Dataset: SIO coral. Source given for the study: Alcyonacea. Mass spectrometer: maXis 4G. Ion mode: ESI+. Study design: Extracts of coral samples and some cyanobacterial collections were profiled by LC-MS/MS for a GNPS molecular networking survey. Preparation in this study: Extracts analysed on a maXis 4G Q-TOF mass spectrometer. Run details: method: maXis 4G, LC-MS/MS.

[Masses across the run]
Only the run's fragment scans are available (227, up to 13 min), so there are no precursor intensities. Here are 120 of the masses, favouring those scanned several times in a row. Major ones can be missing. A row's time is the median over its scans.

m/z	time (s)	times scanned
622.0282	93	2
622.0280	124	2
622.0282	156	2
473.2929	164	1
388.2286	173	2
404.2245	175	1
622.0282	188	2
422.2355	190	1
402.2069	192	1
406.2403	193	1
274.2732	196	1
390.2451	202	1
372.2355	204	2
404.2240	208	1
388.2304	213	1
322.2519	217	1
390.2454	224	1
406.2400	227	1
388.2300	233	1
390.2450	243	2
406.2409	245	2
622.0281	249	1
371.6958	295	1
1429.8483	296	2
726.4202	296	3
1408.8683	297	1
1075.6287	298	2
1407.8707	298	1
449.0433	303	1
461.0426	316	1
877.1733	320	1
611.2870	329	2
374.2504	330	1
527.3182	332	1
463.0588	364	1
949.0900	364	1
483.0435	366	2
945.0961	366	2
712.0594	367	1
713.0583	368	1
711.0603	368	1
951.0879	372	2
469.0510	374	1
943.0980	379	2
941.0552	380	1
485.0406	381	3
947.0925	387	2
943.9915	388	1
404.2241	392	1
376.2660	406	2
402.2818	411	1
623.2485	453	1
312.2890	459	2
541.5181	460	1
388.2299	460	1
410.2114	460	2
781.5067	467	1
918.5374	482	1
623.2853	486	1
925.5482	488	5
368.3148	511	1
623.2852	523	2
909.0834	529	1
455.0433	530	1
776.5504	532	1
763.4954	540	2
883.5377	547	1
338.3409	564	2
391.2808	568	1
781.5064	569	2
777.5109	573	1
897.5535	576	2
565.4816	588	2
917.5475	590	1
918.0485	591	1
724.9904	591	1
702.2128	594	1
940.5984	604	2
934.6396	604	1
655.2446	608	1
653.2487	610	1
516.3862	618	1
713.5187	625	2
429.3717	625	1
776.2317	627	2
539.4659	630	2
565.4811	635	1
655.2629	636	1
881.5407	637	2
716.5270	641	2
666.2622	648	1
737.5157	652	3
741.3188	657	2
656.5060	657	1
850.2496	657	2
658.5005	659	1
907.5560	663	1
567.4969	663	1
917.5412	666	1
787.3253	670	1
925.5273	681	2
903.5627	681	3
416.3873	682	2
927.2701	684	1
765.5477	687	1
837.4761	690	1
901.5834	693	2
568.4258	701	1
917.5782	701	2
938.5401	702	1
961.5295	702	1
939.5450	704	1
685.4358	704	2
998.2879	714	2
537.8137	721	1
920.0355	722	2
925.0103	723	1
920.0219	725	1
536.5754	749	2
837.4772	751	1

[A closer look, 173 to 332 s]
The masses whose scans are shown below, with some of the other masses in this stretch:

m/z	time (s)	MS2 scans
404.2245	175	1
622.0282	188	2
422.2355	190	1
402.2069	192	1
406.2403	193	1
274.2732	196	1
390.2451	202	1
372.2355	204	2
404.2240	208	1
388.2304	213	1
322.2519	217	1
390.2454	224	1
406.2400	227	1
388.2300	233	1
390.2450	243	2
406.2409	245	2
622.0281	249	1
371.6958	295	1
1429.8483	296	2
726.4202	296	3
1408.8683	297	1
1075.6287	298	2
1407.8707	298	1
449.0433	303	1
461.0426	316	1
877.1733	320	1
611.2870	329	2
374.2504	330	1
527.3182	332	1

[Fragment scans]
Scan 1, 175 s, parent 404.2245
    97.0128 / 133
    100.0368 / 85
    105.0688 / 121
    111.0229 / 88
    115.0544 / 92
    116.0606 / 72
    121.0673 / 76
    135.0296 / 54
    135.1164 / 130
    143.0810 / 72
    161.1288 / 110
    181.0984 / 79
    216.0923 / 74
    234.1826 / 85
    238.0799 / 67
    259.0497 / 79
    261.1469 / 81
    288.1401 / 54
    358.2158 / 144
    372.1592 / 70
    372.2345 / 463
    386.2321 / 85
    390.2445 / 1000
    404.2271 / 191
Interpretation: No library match. No confident formula. Small ions: 143.0810 C6H11N2O2+, 135.1164 C10H15+, 115.0544 C9H7+, 105.0688 C8H9+.

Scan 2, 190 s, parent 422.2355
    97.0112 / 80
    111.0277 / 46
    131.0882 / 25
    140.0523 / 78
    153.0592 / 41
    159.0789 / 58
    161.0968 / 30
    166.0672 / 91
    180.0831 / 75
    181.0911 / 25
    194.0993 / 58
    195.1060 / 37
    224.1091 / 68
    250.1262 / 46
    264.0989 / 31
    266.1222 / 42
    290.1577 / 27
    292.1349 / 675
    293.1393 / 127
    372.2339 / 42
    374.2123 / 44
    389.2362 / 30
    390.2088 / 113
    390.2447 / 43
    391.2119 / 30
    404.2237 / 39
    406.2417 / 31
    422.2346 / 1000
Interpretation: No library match. Tentative formulas, best first: C23H36NO4S+ 0.76. Top candidate: [M+H]+ of C23H35NO4S. If C23H36NO4S+: assigned product ions: 404.2237 C23H34NO3S+, 390.2088 C22H32NO3S+, 374.2123 C22H32NO2S+, 292.1349 C16H22NO2S+, 250.1262 C14H20NOS+, 224.1091 C12H18NOS+, 194.0993 C11H16NS+, 180.0831 C10H14NS+, 166.0672 C9H12NS+, 140.0523 C7H10NS+, 97.0112 C5H5S+. Losses from the precursor: CH4O to 390.2088.

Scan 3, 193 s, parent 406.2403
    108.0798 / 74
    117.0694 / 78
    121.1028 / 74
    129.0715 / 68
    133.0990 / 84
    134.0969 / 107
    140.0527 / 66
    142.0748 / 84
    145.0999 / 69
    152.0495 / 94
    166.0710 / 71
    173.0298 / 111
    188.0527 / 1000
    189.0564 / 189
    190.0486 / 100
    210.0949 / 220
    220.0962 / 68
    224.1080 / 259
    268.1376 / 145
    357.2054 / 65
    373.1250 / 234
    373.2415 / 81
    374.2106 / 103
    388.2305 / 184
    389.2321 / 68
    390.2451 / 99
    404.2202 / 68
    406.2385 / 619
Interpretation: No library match. No confident formula. Losses from the precursor: H2O to 388.2305. Small ions: 145.0999 C11H13+, 134.0969 C9H12N+, 117.0694 C9H9+, 108.0798 C7H10N+.

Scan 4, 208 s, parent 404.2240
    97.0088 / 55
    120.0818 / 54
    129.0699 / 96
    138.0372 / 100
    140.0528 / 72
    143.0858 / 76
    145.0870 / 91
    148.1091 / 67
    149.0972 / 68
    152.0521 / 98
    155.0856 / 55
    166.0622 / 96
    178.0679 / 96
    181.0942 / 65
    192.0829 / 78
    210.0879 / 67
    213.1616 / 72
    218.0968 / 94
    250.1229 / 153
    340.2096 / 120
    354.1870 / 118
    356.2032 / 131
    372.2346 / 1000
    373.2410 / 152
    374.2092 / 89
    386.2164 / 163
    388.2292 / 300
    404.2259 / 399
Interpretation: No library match. Tentative formulas, best first: C23H34NO3S+ 0.22. Small ions: 155.0856 C12H11+, 143.0858 C11H11+, 129.0699 C10H9+.

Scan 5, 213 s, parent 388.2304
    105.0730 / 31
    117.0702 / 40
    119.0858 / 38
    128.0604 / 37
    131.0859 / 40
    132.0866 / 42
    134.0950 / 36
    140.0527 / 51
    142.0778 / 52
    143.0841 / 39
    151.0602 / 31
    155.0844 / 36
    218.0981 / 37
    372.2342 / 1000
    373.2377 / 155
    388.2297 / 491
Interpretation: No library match. Tentative formulas, best first: C23H34NO2S+ 0.17.

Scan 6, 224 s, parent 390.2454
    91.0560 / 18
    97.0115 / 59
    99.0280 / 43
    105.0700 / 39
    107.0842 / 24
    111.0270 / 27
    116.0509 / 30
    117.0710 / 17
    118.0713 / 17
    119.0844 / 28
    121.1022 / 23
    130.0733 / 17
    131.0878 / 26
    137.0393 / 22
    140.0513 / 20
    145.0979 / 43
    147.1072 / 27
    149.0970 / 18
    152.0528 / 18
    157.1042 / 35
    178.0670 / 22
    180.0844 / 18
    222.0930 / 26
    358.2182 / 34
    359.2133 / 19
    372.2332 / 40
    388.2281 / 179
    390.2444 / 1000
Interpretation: Ion formula probably C23H36NO2S+.

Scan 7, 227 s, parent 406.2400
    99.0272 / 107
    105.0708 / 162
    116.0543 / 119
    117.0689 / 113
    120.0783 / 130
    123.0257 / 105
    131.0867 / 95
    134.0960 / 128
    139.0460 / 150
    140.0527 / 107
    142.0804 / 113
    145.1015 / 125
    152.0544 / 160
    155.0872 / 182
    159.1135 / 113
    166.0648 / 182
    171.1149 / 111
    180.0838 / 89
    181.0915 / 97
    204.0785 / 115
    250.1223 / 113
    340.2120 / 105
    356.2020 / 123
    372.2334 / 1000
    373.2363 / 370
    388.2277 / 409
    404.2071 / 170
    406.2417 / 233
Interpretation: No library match. No confident formula. Losses from the precursor: H2O to 388.2277. Small ions: 145.1015 C11H13+, 134.0960 C9H12N+, 117.0689 C9H9+.

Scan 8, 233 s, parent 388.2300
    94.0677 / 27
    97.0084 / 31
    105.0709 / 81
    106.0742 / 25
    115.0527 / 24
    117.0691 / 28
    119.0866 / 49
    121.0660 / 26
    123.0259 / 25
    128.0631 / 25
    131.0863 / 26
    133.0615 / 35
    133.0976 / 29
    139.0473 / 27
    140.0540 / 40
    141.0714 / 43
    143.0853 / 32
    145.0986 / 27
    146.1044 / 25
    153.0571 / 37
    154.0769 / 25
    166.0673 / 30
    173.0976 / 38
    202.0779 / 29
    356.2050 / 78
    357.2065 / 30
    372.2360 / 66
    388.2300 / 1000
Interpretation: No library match. No confident formula. Small ions: 143.0853 C11H11+, 117.0691 C9H9+.

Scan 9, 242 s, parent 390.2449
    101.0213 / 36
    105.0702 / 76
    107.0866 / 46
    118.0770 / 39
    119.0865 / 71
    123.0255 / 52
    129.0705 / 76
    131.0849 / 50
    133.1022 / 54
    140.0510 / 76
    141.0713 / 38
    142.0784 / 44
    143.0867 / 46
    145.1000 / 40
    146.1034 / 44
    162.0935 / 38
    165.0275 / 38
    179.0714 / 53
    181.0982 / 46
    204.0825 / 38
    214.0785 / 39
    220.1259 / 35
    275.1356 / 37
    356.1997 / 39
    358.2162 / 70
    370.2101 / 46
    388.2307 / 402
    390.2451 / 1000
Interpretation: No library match. No confident formula. Small ions: 145.1000 C11H13+, 131.0849 C10H11+, 105.0702 C8H9+.

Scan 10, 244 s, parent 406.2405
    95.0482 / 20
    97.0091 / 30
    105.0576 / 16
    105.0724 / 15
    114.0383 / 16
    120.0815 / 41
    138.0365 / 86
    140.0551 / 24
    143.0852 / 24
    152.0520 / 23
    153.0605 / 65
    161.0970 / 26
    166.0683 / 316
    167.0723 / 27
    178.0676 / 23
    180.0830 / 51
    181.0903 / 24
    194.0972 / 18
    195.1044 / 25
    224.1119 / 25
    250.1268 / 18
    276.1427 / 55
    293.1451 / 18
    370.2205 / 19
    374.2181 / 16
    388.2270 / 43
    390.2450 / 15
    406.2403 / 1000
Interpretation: Ion formula probably C23H36NO3S+. (p = 0.56).
Fragment ions:
- m/z 406.2403 precursor
- m/z 370.2205 C23H32NOS+ (loss of 2 H2O)
- m/z 195.1044 C8H19O3S+
- m/z 180.0830 C10H14NS+
- m/z 178.0676 C10H12NS+
- m/z 166.0683 C9H12NS+
- m/z 153.0605 C8H11NS+•
- m/z 152.0520 C8H10NS+
- m/z 143.0852 C11H11+
- m/z 138.0365 C7H8NS+
- m/z 105.0724 C5H13S+
- m/z 95.0482 C6H7O+

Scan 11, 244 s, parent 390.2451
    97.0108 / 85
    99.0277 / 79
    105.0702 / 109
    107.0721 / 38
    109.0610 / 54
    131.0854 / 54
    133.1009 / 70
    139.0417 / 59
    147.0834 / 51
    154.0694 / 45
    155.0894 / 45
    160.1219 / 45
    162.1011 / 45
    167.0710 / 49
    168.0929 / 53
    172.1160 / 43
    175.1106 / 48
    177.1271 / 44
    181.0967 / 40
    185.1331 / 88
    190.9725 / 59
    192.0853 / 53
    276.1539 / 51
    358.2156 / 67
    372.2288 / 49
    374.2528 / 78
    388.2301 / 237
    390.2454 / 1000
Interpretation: Ion formula probably C23H36NO2S+.

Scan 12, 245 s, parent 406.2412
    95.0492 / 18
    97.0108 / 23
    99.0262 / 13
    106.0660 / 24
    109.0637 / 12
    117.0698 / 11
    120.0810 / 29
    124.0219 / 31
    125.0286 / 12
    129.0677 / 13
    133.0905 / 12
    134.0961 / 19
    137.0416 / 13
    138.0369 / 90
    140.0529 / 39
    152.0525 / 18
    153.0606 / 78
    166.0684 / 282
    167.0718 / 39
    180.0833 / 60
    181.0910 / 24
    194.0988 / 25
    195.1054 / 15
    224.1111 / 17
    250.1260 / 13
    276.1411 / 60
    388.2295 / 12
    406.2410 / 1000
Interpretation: Ion formula probably C23H36NO3S+. (p = 0.56).
Fragment ions:
- m/z 406.2410 precursor
- m/z 388.2295 C23H34NO2S+ (loss of H2O)
- m/z 276.1411 C16H22NOS+
- m/z 250.1260 C14H20NOS+
- m/z 194.0988 C11H16NS+
- m/z 180.0833 C10H14NS+
- m/z 166.0684 C9H12NS+
- m/z 153.0606 C8H11NS+•
- m/z 152.0525 C8H10NS+
- m/z 140.0529 C7H10NS+
- m/z 138.0369 C7H8NS+
- m/z 137.0416 C8H9S+
- m/z 134.0961 C9H12N+
- m/z 124.0219 C6H6NS+
- m/z 120.0810 C8H10N+
- m/z 109.0637 C7H9O+
- m/z 99.0262 C5H7S+
- m/z 97.0108 C5H5S+
- m/z 95.0492 C6H7O+

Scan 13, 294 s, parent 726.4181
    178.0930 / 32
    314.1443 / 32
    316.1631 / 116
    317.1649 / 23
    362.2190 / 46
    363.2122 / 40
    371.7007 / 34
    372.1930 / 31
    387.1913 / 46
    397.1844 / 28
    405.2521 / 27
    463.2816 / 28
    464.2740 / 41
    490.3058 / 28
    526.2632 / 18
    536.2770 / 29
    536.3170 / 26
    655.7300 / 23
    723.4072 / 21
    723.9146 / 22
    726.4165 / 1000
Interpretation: [M+Na]+ of C40H57N5O6; a weak lead is Carmabin A, C#CCCCCC(C)CC(C)C(=O)N(C)C(Cc1ccccc1)C(=O)NC(C)C(=O)N(C)C(C)C(=O)N(C)C(Cc1ccc(OC)cc1)C(N)=O or something close to it. (p = 0.51). Likely class: Carboxylic acids and derivatives. A better scan would help confirm this.
Fragment ions:
- m/z 726.4165 precursor
- m/z 536.2770 C33H39NNaO4+
- m/z 363.2122 C19H32NaO5+
- m/z 314.1443 C12H20N5O5+

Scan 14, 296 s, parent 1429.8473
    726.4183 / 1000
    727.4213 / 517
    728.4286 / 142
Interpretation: Elutes with scan 13, and the two masses fit one molecule, C40H57N5O6, as [M+Na]+ there and [2M+Na]+ here. That would make the ion C80H114N10NaO12+.

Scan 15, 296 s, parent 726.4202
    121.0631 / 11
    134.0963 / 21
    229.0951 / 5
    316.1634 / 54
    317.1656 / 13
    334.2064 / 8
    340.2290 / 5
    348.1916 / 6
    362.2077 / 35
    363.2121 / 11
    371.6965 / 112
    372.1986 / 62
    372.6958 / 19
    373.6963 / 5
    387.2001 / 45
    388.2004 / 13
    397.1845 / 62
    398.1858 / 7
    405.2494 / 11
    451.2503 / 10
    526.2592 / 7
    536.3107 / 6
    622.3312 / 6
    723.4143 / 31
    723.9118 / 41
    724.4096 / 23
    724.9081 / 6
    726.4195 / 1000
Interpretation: The ion is C40H57N5NaO6+. (p = 0.90).
Fragment ions:
- m/z 726.4195 precursor
- m/z 622.3312 C35H45N5NaO4+
- m/z 451.2503 C20H36N4NaO6+
- m/z 372.1986 C17H27N5NaO3+
- m/z 340.2290 C14H31N5NaO3+
- m/z 134.0963 C9H12N+

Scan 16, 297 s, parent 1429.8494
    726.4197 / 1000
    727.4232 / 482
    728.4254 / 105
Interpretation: Elutes with scan 13, and the two masses fit one molecule, C40H57N5O6, as [M+Na]+ there and [2M+Na]+ here. The ion is then C80H114N10NaO12+.

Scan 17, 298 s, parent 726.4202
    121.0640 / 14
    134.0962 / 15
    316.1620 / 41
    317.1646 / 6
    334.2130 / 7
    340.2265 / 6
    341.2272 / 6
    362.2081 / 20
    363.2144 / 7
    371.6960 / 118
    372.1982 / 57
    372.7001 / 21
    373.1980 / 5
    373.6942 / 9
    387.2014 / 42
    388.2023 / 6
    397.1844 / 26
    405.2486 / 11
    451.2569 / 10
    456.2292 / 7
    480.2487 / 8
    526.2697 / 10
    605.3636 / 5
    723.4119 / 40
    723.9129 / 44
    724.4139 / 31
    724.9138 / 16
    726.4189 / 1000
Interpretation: The ion is C40H57N5NaO6+.

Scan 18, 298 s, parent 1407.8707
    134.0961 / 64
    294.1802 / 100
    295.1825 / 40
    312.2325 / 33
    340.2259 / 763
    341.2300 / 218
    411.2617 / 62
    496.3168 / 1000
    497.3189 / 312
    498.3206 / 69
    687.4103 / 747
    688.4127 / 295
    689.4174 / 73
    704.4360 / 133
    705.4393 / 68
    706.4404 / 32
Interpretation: C80H115N10O12+; most likely C40H57N5O6 as [2M+H]+. No structure assigned. (p = 0.84). Likely class: Carboxylic acids and derivatives. Another ion of the same compound would help confirm this.
Fragment ions:
- m/z 340.2259 C22H30NO2+
- m/z 294.1802 C15H24N3O3+
- m/z 134.0961 C9H12N+

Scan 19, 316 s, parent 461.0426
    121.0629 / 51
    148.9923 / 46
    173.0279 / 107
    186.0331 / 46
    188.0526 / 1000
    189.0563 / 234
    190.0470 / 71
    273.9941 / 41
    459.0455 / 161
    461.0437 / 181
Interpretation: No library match. Tentative formulas, best first: C15H17N4O9S2+ 0.27.

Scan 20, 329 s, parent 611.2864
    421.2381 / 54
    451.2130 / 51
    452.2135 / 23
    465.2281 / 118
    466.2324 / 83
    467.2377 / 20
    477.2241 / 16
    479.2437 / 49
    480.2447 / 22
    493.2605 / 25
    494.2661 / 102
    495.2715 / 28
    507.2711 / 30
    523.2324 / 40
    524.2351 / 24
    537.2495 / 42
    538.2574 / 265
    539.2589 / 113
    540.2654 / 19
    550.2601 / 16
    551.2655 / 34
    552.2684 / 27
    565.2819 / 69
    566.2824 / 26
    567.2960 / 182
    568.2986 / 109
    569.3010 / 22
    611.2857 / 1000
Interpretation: C35H39N4O6+; most likely C35H38N4O6 as [M+H]+. No structure assigned. (p = 0.95). Likely class: Tetrapyrroles and derivatives.
Fragment ions:
- m/z 611.2857 precursor
- m/z 567.2960 C34H39N4O4+ (loss of CO2)
- m/z 565.2819 C34H37N4O4+ (loss of CH2O2)
- m/z 552.2684 C33H36N4O4+•
- m/z 551.2655 C33H35N4O4+ (loss of C2H4O2)
- m/z 538.2574 C34H36NO5+ (loss of CH3N3O)
- m/z 537.2495 C32H33N4O4+ (loss of C3H6O2)
- m/z 523.2324 C31H31N4O4+ (loss of C4H8O2)
- m/z 494.2661 C33H36NO3+
- m/z 493.2605 C31H33N4O2+
- m/z 479.2437 C30H31N4O2+
- m/z 466.2324 C26H32N3O5+
- m/z 465.2281 C29H29N4O2+

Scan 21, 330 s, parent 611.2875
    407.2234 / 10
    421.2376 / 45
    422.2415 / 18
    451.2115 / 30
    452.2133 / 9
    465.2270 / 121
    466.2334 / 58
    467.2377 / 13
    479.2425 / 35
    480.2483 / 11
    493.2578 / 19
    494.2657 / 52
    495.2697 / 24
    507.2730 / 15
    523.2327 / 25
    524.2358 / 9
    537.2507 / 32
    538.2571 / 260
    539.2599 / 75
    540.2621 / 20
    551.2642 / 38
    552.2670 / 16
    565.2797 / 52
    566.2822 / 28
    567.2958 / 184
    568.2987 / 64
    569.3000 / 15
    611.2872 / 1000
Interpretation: C35H39N4O6+; most likely C35H38N4O6 as [M+H]+. No structure assigned. (p = 0.96). Likely class: Tetrapyrroles and derivatives.
Fragment ions:
- m/z 611.2872 precursor
- m/z 567.2958 C34H39N4O4+ (loss of CO2)
- m/z 565.2797 C34H37N4O4+ (loss of CH2O2)
- m/z 551.2642 C33H35N4O4+ (loss of C2H4O2)
- m/z 538.2571 C34H36NO5+ (loss of CH3N3O)
- m/z 537.2507 C32H33N4O4+ (loss of C3H6O2)
- m/z 523.2327 C31H31N4O4+ (loss of C4H8O2)
- m/z 479.2425 C30H31N4O2+
- m/z 466.2334 C26H32N3O5+
- m/z 465.2270 C29H29N4O2+

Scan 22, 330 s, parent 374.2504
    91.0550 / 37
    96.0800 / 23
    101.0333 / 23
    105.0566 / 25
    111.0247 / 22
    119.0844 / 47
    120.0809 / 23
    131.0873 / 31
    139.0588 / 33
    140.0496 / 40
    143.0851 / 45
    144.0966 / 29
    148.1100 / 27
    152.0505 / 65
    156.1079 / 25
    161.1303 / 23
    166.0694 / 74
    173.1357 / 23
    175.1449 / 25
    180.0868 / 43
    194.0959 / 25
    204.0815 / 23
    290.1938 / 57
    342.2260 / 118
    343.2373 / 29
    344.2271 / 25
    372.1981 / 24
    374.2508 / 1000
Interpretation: C23H36NOS+; most likely C23H35NOS as [M+H]+. No structure assigned.

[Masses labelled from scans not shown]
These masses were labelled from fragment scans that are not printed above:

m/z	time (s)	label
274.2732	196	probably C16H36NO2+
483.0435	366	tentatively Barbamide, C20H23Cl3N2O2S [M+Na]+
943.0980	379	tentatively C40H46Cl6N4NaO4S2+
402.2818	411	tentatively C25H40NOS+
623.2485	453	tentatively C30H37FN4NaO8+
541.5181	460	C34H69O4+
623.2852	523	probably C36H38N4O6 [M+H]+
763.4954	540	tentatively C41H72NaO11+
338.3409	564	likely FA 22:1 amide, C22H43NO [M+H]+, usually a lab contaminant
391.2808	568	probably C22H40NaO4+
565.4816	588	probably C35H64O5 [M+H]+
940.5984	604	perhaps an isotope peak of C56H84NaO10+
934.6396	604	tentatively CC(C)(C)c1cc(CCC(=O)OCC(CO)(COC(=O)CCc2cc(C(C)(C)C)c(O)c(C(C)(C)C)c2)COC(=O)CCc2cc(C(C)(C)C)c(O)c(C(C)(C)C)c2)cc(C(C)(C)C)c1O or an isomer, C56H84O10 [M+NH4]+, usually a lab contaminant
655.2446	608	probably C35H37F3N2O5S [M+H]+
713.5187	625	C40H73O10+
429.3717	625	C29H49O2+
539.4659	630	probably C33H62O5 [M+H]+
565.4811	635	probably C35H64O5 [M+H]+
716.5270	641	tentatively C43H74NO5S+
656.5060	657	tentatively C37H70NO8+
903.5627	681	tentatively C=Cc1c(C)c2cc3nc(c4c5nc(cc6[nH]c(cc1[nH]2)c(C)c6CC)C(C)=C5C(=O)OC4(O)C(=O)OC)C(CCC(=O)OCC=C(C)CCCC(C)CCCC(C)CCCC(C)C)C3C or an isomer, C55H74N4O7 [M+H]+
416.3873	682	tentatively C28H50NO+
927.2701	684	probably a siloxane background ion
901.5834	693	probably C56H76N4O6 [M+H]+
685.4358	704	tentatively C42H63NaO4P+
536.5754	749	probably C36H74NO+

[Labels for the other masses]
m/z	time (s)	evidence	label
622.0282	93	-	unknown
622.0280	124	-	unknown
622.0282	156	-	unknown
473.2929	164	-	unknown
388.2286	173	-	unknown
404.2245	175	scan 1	unknown
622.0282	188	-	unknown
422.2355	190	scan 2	unknown
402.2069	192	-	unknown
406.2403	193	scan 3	unknown
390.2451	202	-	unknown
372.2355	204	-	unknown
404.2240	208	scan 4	unknown
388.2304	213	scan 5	unknown
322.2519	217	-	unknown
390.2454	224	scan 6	tentatively C23H36NO2S+
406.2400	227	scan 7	unknown
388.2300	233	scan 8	unknown
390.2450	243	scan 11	tentatively C23H36NO2S+
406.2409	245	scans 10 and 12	tentatively C23H36NO3S+
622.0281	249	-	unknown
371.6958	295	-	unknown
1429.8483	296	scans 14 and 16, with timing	probably [2M+Na]+ of the molecule that gives 726.4202 (tentatively Carmabin A or an isomer)
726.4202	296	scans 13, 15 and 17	tentatively Carmabin A or an isomer, C40H57N5O6 [M+Na]+
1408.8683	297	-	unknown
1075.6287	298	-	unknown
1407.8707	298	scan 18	probably C40H57N5O6 [2M+H]+
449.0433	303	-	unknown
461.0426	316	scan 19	unknown
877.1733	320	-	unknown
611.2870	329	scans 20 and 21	probably C35H38N4O6 [M+H]+
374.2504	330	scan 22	probably C23H35NOS [M+H]+
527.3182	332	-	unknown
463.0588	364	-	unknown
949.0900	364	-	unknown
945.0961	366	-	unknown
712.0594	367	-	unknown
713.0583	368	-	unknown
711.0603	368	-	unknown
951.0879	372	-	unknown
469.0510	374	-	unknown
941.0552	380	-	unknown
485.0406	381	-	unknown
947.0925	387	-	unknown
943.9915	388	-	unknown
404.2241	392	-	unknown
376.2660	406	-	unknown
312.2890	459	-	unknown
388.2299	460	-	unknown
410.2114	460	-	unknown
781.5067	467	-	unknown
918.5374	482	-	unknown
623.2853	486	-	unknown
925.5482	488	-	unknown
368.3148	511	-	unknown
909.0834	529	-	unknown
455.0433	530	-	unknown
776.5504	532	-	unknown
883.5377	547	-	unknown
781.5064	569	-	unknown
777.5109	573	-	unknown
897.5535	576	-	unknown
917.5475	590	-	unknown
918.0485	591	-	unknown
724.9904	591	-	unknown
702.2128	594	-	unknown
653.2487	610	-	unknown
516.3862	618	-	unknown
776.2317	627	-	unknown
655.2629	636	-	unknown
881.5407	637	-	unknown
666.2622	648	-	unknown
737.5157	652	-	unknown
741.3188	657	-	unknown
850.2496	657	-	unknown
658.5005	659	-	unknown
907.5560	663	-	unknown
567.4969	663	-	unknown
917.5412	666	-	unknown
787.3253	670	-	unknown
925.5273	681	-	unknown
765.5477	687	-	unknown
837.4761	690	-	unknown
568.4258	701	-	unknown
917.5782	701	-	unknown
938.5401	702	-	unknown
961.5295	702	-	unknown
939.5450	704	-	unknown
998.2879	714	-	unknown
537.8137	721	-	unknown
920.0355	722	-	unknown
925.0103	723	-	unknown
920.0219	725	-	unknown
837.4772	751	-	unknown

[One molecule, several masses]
- At 296 s, 2 masses probably come from one molecule, tentatively Carmabin A or an isomer (C40H57N5O6): 726.4202 [M+Na]+ and 1429.8483 [2M+Na]+.